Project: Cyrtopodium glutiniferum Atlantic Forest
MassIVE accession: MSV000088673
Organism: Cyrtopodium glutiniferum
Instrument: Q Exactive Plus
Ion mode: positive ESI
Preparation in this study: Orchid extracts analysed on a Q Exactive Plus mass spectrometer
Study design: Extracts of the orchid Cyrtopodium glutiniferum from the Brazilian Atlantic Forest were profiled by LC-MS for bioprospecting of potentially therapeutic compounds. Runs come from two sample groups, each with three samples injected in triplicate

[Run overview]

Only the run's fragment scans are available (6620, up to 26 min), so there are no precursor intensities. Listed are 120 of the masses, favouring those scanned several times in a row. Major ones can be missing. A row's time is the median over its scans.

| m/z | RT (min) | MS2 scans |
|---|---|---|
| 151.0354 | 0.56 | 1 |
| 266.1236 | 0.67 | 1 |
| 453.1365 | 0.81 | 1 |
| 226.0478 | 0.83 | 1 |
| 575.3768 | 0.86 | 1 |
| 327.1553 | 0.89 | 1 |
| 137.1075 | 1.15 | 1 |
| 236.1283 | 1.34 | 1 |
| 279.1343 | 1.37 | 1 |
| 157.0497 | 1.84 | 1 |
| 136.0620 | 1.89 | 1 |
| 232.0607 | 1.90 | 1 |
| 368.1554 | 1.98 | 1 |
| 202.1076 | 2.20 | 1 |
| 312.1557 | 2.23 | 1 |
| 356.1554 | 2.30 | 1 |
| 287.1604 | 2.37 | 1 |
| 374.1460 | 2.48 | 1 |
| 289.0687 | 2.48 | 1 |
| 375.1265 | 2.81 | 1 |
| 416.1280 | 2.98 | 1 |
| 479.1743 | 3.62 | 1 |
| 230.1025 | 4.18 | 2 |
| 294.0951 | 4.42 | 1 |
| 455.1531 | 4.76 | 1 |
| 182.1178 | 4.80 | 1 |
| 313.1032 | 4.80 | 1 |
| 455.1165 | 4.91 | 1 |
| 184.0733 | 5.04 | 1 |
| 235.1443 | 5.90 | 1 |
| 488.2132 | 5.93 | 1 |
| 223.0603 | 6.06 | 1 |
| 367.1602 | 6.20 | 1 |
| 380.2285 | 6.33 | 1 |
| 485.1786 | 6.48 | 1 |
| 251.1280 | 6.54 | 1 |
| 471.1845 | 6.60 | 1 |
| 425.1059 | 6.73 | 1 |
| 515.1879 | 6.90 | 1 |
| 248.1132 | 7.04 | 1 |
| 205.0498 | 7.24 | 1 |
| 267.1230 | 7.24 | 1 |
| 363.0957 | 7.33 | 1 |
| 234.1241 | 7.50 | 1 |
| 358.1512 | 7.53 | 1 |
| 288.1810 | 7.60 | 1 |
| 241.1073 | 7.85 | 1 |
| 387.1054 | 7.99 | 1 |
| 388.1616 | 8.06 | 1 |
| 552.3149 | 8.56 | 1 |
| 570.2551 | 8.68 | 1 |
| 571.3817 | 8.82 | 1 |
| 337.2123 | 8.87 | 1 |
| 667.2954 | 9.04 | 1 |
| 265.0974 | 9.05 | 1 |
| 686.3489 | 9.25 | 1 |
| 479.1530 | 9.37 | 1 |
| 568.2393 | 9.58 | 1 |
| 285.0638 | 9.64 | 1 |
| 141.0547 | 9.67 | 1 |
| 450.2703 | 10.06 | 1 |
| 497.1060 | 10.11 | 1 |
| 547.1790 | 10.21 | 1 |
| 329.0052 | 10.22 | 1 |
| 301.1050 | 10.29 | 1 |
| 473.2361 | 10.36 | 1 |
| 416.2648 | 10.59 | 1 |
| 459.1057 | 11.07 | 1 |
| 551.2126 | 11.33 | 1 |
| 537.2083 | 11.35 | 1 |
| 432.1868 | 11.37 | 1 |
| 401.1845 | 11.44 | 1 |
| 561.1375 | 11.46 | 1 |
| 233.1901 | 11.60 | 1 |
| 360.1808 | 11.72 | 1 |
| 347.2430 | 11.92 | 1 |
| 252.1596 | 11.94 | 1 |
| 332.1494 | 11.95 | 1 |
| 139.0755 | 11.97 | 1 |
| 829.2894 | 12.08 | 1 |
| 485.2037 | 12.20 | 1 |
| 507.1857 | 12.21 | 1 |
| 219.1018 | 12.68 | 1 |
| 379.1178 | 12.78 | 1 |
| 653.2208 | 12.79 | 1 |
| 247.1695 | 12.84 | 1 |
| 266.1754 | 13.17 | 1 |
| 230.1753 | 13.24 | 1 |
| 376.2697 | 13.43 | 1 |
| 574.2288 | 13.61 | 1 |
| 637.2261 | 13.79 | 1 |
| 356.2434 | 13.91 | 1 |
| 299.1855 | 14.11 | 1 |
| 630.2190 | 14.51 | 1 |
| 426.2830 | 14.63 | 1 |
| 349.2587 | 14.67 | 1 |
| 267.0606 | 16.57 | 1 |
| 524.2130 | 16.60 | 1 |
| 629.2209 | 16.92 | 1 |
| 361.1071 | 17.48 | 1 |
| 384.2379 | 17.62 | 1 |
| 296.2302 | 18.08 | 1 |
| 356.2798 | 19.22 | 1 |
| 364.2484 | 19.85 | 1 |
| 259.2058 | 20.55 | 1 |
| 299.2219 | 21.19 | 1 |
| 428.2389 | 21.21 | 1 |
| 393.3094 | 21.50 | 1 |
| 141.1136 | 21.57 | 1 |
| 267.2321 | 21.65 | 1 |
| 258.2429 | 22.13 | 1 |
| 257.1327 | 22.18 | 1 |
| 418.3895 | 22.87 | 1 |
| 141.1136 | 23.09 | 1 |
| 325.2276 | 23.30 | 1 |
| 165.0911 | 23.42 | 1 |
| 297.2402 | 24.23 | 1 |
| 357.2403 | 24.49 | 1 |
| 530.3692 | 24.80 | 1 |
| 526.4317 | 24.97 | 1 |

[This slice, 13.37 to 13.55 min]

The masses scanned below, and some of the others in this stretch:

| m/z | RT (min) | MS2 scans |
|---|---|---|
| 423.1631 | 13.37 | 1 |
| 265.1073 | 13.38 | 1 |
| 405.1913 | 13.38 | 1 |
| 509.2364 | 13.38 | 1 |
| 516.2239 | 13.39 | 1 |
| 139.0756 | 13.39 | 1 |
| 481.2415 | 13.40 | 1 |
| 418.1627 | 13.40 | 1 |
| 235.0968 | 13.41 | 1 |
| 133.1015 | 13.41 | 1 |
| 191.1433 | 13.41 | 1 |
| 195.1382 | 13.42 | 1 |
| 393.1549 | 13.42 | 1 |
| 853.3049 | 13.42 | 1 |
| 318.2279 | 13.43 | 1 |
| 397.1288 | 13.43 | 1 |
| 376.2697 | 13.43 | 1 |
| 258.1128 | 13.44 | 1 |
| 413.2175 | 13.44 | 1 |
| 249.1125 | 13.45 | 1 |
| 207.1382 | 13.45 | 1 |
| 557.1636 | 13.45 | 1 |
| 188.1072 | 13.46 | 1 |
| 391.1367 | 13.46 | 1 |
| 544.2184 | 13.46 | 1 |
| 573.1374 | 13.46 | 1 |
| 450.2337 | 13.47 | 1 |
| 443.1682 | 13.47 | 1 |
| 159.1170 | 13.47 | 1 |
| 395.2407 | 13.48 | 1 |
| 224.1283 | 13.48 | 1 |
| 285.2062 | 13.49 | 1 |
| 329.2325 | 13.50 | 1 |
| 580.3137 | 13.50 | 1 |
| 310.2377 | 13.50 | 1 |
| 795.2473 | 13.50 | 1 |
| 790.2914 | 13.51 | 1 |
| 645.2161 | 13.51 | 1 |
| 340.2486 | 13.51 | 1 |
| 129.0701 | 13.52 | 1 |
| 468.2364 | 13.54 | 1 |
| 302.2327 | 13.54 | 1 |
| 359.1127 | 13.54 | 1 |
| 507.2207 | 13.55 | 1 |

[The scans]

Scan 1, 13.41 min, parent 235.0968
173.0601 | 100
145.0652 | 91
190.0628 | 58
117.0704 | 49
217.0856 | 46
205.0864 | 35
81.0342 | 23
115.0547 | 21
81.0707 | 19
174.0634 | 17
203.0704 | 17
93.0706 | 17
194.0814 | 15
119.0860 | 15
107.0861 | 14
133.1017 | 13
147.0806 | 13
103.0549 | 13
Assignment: Composition C13H15O4+; not identified further.
Peak assignments: 81.0342 C5H5O+; 81.0707 C6H9+; 93.0706 C7H9+; 103.0549 C8H7+; 107.0861 C8H11+; 115.0547 C9H7+; 117.0704 C9H9+; 119.0860 C9H11+; 133.1017 C10H13+; 145.0652 C10H9O+; 147.0806 C10H11O+; 173.0601 C11H9O2+; 190.0628 C11H10O3+•; 203.0704 C12H11O3+; 205.0864 C12H13O3+

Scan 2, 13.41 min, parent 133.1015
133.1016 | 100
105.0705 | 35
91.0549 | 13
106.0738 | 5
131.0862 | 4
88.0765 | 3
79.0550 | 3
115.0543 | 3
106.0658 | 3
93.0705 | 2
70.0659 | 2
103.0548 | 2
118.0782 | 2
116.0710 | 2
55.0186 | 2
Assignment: Composition C10H13+; not identified further.
Peak assignments: 79.0550 C6H7+; 91.0549 C7H7+; 93.0705 C7H9+; 103.0548 C8H7+; 105.0705 C8H9+; 133.1016 C10H13+ precursor

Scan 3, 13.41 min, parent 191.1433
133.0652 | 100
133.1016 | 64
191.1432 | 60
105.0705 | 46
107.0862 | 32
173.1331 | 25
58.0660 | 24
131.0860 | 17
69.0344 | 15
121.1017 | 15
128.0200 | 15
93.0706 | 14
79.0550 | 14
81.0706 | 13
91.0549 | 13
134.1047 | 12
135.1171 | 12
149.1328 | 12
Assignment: Composition C13H19O+; not identified further.
Peak assignments: 69.0344 C4H5O+; 79.0550 C6H7+; 81.0706 C6H9+; 91.0549 C7H7+; 93.0706 C7H9+; 105.0705 C8H9+; 107.0862 C8H11+; 121.1017 C9H13+; 131.0860 C10H11+; 133.0652 C9H9O+; 133.1016 C10H13+; 135.1171 C10H15+; 149.1328 C11H17+; 173.1331 C13H17+; 191.1432 C13H19O+ precursor

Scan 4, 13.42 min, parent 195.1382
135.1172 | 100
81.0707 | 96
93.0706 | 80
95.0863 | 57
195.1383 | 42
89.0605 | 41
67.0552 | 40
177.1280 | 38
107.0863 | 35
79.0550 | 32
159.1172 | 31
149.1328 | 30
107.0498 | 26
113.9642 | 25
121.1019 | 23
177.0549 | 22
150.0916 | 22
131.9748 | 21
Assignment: Composition C12H19O2+; not identified further.
Peak assignments: 67.0552 C5H7+; 79.0550 C6H7+; 81.0707 C6H9+; 93.0706 C7H9+; 95.0863 C7H11+; 107.0498 C7H7O+; 107.0863 C8H11+; 121.1019 C9H13+; 135.1172 C10H15+; 149.1328 C11H17+; 159.1172 C12H15+; 177.1280 C12H17O+; 195.1383 C12H19O2+ precursor

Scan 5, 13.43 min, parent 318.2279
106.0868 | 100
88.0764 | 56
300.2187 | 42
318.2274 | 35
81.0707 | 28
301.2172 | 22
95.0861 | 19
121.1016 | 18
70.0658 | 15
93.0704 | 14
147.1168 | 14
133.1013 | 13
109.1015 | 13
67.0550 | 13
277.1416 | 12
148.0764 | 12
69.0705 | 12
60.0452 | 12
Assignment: C16H32NO5+; most likely C16H31NO5 as [M+H]+. No structure assigned.
Peak assignments: 60.0452 C2H6NO+; 67.0550 C5H7+; 69.0705 C5H9+; 70.0658 C4H8N+; 81.0707 C6H9+; 88.0764 C4H10NO+; 93.0704 C7H9+; 95.0861 C7H11+; 106.0868 C4H12NO2+; 109.1015 C8H13+; 121.1016 C9H13+; 133.1013 C10H13+; 147.1168 C11H15+; 148.0764 C9H10NO+; 300.2187 C16H30NO4+; 318.2274 C16H32NO5+ precursor

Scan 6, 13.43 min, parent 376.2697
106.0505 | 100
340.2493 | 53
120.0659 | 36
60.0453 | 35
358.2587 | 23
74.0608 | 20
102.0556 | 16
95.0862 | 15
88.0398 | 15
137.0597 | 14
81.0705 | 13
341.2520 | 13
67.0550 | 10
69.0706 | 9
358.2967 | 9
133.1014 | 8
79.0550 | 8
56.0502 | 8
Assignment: C19H38NO6+; most likely C19H37NO6 as [M+H]+. No structure assigned.
Peak assignments: 56.0502 C3H6N+; 60.0453 C2H6NO+; 67.0550 C5H7+; 69.0706 C5H9+; 74.0608 C3H8NO+; 79.0550 C6H7+; 81.0705 C6H9+; 88.0398 C3H6NO2+; 95.0862 C7H11+; 102.0556 C4H8NO2+; 106.0505 C3H8NO3+; 120.0659 C4H10NO3+; 133.1014 C10H13+; 137.0597 C8H9O2+; 340.2493 C19H34NO4+

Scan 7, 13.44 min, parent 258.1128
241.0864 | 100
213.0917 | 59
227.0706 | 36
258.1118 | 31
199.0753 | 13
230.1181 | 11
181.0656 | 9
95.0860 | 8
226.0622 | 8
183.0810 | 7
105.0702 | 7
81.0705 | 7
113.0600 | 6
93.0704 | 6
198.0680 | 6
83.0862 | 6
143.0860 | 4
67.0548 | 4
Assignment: Composition C15H16NO3+; not identified further.
Peak assignments: 81.0705 C6H9+; 83.0862 C6H11+; 93.0704 C7H9+; 95.0860 C7H11+; 105.0702 C8H9+; 113.0600 C6H9O2+; 181.0656 C13H9O+; 183.0810 C13H11O+; 199.0753 C13H11O2+; 213.0917 C14H13O2+; 227.0706 C14H11O3+; 230.1181 C14H16NO2+; 241.0864 C15H13O3+; 258.1118 C15H16NO3+ precursor

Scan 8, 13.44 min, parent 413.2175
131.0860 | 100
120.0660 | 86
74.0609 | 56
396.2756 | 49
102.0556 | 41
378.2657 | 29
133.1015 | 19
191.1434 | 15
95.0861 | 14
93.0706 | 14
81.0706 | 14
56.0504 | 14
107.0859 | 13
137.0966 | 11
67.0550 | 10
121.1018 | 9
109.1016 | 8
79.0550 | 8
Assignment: By mass alone: 137.0966 C9H13O+, 133.1015 C10H13+, 131.0860 C10H11+, 121.1018 C9H13+, 120.0660 C4H10NO3+, 109.1016 C8H13+, 107.0859 C8H11+, 102.0556 C4H8NO2+, 95.0861 C7H11+, 93.0706 C7H9+, 81.0706 C6H9+, 79.0550 C6H7+.

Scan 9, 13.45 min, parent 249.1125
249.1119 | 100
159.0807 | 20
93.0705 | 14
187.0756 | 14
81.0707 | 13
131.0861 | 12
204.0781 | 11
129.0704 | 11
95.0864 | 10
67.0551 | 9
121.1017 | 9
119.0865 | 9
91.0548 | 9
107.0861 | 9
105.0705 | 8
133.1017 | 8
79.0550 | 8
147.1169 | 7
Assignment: Composition C14H17O4+; not identified further.
Peak assignments: 67.0551 C5H7+; 79.0550 C6H7+; 81.0707 C6H9+; 91.0548 C7H7+; 93.0705 C7H9+; 95.0864 C7H11+; 105.0705 C8H9+; 107.0861 C8H11+; 119.0865 C9H11+; 121.1017 C9H13+; 129.0704 C10H9+; 131.0861 C10H11+; 133.1017 C10H13+; 147.1169 C11H15+; 159.0807 C11H11O+; 187.0756 C12H11O2+; 204.0781 C12H12O3+•; 249.1119 C14H17O4+ precursor

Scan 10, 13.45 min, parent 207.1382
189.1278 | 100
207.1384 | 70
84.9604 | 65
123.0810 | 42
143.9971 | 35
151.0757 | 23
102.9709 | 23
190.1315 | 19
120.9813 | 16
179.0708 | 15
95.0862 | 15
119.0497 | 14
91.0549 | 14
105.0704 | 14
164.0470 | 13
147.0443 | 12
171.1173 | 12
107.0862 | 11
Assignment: Composition C13H19O2+; not identified further.
Peak assignments: 91.0549 C7H7+; 95.0862 C7H11+; 105.0704 C8H9+; 107.0862 C8H11+; 119.0497 C8H7O+; 123.0810 C8H11O+; 151.0757 C9H11O2+; 171.1173 C13H15+; 189.1278 C13H17O+; 207.1384 C13H19O2+ precursor

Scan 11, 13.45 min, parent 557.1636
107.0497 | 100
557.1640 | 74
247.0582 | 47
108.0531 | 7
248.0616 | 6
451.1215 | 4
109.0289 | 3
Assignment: [M+Na]+ of C26H30O12; a weak lead is CC(=O)OCC1OC(Oc2ccc(COC(=O)C(O)(CC(=O)O)Cc3ccccc3)cc2)C(O)C(O)C1O or something close to it.
Peak assignments: 107.0497 C7H7O+; 247.0582 C11H12NaO5+; 557.1640 C26H30NaO12+ precursor

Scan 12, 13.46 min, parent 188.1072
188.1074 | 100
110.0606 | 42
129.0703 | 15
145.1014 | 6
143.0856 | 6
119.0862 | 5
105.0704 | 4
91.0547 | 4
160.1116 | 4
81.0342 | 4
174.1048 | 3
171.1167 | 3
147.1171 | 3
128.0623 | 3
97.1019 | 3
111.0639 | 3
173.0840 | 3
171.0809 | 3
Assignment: Composition C12H14NO+; not identified further.
Peak assignments: 81.0342 C5H5O+; 91.0547 C7H7+; 105.0704 C8H9+; 110.0606 C6H8NO+; 119.0862 C9H11+; 129.0703 C10H9+; 143.0856 C11H11+; 145.1014 C11H13+; 171.0809 C12H11O+; 188.1074 C12H14NO+ precursor

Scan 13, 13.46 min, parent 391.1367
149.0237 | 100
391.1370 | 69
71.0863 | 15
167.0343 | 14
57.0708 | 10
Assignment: Ranked ion formulas (unconfirmed): C18H24NaO8+ 0.49; C13H28O11P+ 0.39. By mass alone: 149.0237 C8H5O3+. Often a marker: 149.0237 (phthalate); isomers are possible.

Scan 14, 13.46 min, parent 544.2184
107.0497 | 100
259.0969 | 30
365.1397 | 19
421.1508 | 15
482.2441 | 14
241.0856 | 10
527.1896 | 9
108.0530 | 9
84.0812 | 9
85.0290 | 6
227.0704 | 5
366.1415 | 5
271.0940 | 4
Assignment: C28H34NO10+; most likely C28H30O10 as [M+NH4]+. No structure assigned.
Peak assignments: 85.0290 C4H5O2+; 107.0497 C7H7O+; 227.0704 C14H11O3+; 259.0969 C15H15O4+; 365.1397 C22H21O5+; 421.1508 C21H25O9+

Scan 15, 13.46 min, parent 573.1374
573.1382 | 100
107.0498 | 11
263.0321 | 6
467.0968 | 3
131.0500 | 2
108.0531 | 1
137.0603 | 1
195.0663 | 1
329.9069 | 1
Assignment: Comes out with scan 11, and together they fit one molecule, C26H30O12, as [M+Na]+ there and [M+K]+ here. From this scan alone: By mass alone: 137.0603 C8H9O2+, 107.0498 C7H7O+.

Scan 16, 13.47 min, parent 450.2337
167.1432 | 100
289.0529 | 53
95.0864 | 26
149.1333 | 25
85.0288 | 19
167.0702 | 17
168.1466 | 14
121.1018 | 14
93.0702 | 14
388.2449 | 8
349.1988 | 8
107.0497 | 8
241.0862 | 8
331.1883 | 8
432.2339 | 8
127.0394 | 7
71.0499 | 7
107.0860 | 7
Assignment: C20H36NO10+; most likely C20H32O10 as [M+NH4]+. No structure assigned.
Peak assignments: 71.0499 C4H7O+; 85.0288 C4H5O2+; 93.0702 C7H9+; 95.0864 C7H11+; 107.0497 C7H7O+; 107.0860 C8H11+; 121.1018 C9H13+; 127.0394 C6H7O3+; 149.1333 C11H17+; 167.0702 C9H11O3+; 167.1432 C11H19O+; 241.0862 C15H13O3+

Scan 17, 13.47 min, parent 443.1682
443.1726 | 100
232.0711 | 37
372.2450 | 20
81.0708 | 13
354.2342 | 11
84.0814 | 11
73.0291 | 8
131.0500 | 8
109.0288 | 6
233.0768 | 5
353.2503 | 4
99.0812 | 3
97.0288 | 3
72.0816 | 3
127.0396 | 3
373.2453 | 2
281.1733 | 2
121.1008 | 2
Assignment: By mass alone: 127.0396 C6H7O3+, 109.0288 C6H5O2+, 99.0812 C6H11O+, 97.0288 C5H5O2+, 84.0814 C5H10N+, 73.0291 C3H5O2+. Often a marker: 84.0814 (lysine or pipecolate immonium); isomers are possible.

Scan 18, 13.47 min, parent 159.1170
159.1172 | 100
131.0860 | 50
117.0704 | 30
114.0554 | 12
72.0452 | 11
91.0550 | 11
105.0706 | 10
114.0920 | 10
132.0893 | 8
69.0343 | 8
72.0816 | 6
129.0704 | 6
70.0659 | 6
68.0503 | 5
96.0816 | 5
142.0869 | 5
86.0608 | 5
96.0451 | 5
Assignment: Mass differences fit C2H4 to 131.0860, C3H6 to 117.0704, C5H8 to 91.0550. By mass alone: 131.0860 C10H11+, 129.0704 C10H9+, 117.0704 C9H9+, 105.0706 C8H9+, 91.0550 C7H7+. Often a marker: 91.0550 (benzyl or tropylium); isomers are possible.

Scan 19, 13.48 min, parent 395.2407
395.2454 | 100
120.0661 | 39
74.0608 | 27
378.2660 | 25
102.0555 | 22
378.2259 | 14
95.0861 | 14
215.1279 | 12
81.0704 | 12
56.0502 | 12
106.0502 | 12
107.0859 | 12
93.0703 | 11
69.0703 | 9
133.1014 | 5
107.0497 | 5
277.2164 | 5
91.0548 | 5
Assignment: By mass alone: 133.1014 C10H13+, 120.0661 C4H10NO3+, 107.0859 C8H11+, 107.0497 C7H7O+, 106.0502 C3H8NO3+, 102.0555 C4H8NO2+, 95.0861 C7H11+, 93.0703 C7H9+, 91.0548 C7H7+, 81.0704 C6H9+, 69.0703 C5H9+.

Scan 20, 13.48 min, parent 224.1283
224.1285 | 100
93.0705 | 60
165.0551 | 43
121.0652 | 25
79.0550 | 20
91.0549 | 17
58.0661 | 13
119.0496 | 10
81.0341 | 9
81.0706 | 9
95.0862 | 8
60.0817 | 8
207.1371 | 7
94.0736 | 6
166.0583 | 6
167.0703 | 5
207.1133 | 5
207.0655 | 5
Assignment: Composition C12H18NO3+; not identified further.
Peak assignments: 58.0661 C3H8N+; 60.0817 C3H10N+; 79.0550 C6H7+; 81.0341 C5H5O+; 81.0706 C6H9+; 91.0549 C7H7+; 93.0705 C7H9+; 95.0862 C7H11+; 119.0496 C8H7O+; 121.0652 C8H9O+; 165.0551 C9H9O3+; 167.0703 C9H11O3+; 224.1285 C12H18NO3+ precursor
Chance of each structure for C12H18NO3 [M]+: 0.10 tyrosine betaine, C[N+](C)(C)C(Cc1ccc(O)cc1)C(=O)O; 0.05 C[N+](C)(C)CC(OC(=O)O)c1ccccc1 (in silico); 0.85 not listed

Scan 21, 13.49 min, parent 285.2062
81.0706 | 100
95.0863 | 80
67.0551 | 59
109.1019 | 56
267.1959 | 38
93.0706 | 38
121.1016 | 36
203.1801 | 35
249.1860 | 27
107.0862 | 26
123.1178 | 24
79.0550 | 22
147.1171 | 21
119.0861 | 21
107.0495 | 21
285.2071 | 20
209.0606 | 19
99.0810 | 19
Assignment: Composition C16H29O4+; not identified further.
Peak assignments: 67.0551 C5H7+; 79.0550 C6H7+; 81.0706 C6H9+; 93.0706 C7H9+; 95.0863 C7H11+; 99.0810 C6H11O+; 107.0495 C7H7O+; 107.0862 C8H11+; 109.1019 C8H13+; 119.0861 C9H11+; 121.1016 C9H13+; 123.1178 C9H15+; 147.1171 C11H15+; 203.1801 C15H23+; 249.1860 C16H25O2+; 267.1959 C16H27O3+; 285.2071 C16H29O4+ precursor

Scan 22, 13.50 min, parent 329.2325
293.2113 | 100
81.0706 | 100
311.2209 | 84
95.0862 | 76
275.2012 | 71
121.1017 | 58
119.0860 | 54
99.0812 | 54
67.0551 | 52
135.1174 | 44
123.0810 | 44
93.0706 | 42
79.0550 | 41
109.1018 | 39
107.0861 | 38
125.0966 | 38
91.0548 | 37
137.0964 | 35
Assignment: Composition C18H33O5+; not identified further.
Peak assignments: 67.0551 C5H7+; 79.0550 C6H7+; 81.0706 C6H9+; 91.0548 C7H7+; 93.0706 C7H9+; 95.0862 C7H11+; 99.0812 C6H11O+; 107.0861 C8H11+; 109.1018 C8H13+; 119.0860 C9H11+; 121.1017 C9H13+; 123.0810 C8H11O+; 125.0966 C8H13O+; 135.1174 C10H15+; 137.0964 C9H13O+; 275.2012 C18H27O2+

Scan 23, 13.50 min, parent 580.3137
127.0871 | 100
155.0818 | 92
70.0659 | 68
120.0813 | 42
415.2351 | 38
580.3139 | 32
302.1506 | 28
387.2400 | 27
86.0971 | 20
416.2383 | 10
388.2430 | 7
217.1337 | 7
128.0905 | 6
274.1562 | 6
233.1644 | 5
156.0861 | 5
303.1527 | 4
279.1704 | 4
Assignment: C31H42N5O6+; most likely C31H41N5O6 as [M+H]+. No structure assigned.
Peak assignments: 70.0659 C4H8N+; 86.0971 C5H12N+; 120.0813 C8H10N+; 127.0871 C6H11N2O+; 155.0818 C7H11N2O2+; 217.1337 C13H17N2O+; 274.1562 C15H20N3O2+; 302.1506 C16H20N3O3+; 387.2400 C21H31N4O3+; 415.2351 C22H31N4O4+; 580.3139 C31H42N5O6+ precursor
Chance of each structure for C31H41N5O6 [M+H]+: 0.12 CCC(C)C(NC(=O)C(Cc1ccccc1)NC(=O)C1CCCN1C(=O)CN)C(=O)NC(Cc1ccccc1)C(=O)O (in silico); 0.88 not listed

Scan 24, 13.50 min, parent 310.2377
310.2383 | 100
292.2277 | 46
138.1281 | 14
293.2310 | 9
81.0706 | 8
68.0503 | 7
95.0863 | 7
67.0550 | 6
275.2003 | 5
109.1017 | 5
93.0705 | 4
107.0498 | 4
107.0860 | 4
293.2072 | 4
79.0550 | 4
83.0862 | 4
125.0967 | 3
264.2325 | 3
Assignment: Composition C18H32NO3+; not identified further.
Peak assignments: 67.0550 C5H7+; 68.0503 C4H6N+; 79.0550 C6H7+; 81.0706 C6H9+; 83.0862 C6H11+; 93.0705 C7H9+; 95.0863 C7H11+; 107.0498 C7H7O+; 107.0860 C8H11+; 109.1017 C8H13+; 125.0967 C8H13O+; 138.1281 C9H16N+; 264.2325 C17H30NO+; 292.2277 C18H30NO2+; 310.2383 C18H32NO3+ precursor

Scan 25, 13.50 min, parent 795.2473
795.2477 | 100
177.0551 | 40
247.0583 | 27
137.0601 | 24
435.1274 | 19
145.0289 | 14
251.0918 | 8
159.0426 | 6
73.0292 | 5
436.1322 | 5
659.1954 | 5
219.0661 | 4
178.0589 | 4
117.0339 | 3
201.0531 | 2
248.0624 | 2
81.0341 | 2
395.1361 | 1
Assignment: C38H44NaO17+; most likely C38H44O17 as [M+Na]+. No structure assigned.
Peak assignments: 73.0292 C3H5O2+; 117.0339 C8H5O+; 137.0601 C8H9O2+; 145.0289 C9H5O2+; 159.0426 C8H8NaO2+; 177.0551 C10H9O3+; 201.0531 C10H10NaO3+; 219.0661 C12H11O4+; 247.0583 C11H12NaO5+; 251.0918 C13H15O5+; 435.1274 C19H24NaO10+; 659.1954 C30H36NaO15+; 795.2477 C38H44NaO17+ precursor

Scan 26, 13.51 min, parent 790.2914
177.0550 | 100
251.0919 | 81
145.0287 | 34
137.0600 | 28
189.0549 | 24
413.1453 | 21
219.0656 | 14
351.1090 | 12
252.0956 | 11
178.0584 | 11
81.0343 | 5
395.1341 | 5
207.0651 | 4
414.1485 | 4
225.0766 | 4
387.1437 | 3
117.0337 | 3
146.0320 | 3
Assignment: Appears at about the same time as scan 25, and the two masses fit one molecule, C38H44O17, as [M+Na]+ there and [M+NH4]+ here. The ion is then C38H48NO17+.
Peak assignments: 81.0343 C5H5O+; 137.0600 C8H9O2+; 145.0287 C9H5O2+; 177.0550 C10H9O3+; 189.0549 C11H9O3+; 207.0651 C11H11O4+; 219.0656 C12H11O4+; 225.0766 C11H13O5+; 251.0919 C13H15O5+; 351.1090 C17H19O8+; 413.1453 C19H25O10+

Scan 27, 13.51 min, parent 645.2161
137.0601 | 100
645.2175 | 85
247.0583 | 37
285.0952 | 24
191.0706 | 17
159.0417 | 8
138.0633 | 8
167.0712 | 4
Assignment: C30H38NaO14+; most likely C30H38O14 as [M+Na]+. No structure assigned.
Peak assignments: 137.0601 C8H9O2+; 159.0417 C8H8NaO2+; 191.0706 C11H11O3+; 247.0583 C11H12NaO5+; 285.0952 C11H18NaO7+; 645.2175 C30H38NaO14+ precursor

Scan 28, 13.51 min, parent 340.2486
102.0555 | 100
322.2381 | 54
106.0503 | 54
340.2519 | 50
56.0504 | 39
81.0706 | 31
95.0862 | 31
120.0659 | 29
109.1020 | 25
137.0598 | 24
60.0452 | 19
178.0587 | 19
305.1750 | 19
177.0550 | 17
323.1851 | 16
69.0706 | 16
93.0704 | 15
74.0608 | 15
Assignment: Comes out with scan 6, and the two masses fit one molecule, C19H37NO6, as [M+H]+ there and [M+H-2H2O]+ here. The ion is then C19H34NO4+.
Peak assignments: 56.0504 C3H6N+; 60.0452 C2H6NO+; 69.0706 C5H9+; 74.0608 C3H8NO+; 81.0706 C6H9+; 93.0704 C7H9+; 95.0862 C7H11+; 102.0555 C4H8NO2+; 106.0503 C3H8NO3+; 109.1020 C8H13+; 120.0659 C4H10NO3+; 137.0598 C8H9O2+; 177.0550 C10H9O3+; 322.2381 C19H32NO3+; 340.2519 C19H34NO4+ precursor

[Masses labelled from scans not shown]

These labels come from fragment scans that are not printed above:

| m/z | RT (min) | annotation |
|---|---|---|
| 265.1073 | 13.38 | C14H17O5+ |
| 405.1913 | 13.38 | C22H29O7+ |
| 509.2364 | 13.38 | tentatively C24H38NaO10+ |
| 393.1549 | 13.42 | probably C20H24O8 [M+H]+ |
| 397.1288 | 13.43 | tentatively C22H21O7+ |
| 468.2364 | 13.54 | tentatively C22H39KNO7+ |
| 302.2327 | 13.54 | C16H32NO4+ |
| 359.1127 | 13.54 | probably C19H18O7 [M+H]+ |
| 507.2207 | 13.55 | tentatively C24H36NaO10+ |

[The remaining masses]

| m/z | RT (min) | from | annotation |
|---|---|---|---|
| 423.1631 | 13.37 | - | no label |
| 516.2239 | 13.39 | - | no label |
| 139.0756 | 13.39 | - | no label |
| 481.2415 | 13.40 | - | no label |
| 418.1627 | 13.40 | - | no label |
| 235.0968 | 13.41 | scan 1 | C13H15O4+ |
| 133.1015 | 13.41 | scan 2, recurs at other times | C10H13+ (perhaps background, or a peak's tail) |
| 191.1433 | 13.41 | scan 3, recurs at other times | C13H19O+ (perhaps background, or a peak's tail) |
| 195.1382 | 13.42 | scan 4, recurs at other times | C12H19O2+ (perhaps background, or a peak's tail) |
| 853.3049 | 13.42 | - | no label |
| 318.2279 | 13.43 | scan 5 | probably C16H31NO5 [M+H]+ |
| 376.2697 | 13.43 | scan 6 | probably C19H37NO6 [M+H]+ |
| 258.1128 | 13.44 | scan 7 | C15H16NO3+ |
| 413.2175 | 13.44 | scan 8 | no label |
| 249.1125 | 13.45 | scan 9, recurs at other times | C14H17O4+ (perhaps background, or a peak's tail) |
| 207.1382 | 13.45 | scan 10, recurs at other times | C13H19O2+ (perhaps background, or a peak's tail) |
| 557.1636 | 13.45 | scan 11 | tentatively CC(=O)OCC1OC(Oc2ccc(COC(=O)C(O)(CC(=O)O)Cc3ccccc3)cc2)C(O)C(O)C1O or an isomer, C26H30O12 [M+Na]+ |
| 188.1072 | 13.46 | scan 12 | C12H14NO+ |
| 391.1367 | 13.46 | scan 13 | no label |
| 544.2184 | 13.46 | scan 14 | probably C28H30O10 [M+NH4]+ |
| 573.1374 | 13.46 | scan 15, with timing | probably [M+K]+ of the molecule that gives 557.1636 (C26H30O12) |
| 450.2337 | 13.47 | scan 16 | probably C20H32O10 [M+NH4]+ |
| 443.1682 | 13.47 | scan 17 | no label |
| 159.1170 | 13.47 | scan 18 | no label |
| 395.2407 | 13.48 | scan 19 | no label |
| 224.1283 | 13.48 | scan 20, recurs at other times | C12H18NO3+ (perhaps background, or a peak's tail) |
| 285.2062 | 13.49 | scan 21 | C16H29O4+ |
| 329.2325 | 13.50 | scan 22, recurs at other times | C18H33O5+ (perhaps background, or a peak's tail) |
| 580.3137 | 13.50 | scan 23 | probably C31H41N5O6 [M+H]+ |
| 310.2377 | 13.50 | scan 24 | C18H32NO3+ |
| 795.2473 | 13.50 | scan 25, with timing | probably [M+Na]+ of the molecule that gives 790.2914 (C38H44O17) |
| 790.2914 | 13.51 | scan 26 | probably C38H44O17 [M+NH4]+ |
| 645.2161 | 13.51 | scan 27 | probably C30H38O14 [M+Na]+ |
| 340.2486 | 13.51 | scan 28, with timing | probably [M+H-2H2O]+ of the molecule that gives 376.2697 (C19H37NO6) |
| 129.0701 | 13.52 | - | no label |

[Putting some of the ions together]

- At 13.43 min, 2 masses probably come from one molecule, C19H37NO6: 376.2697 [M+H]+ and 340.2486 [M+H-2H2O]+.
- At 13.45 min, 2 masses probably come from one molecule, tentatively CC(=O)OCC1OC(Oc2ccc(COC(=O)C(O)(CC(=O)O)Cc3ccccc3)cc2)C(O)C(O)C1O or an isomer (C26H30O12): 557.1636 [M+Na]+ and 573.1374 [M+K]+.
- At 13.51 min, 2 masses probably come from one molecule, C38H44O17: 790.2914 [M+NH4]+ and 795.2473 [M+Na]+.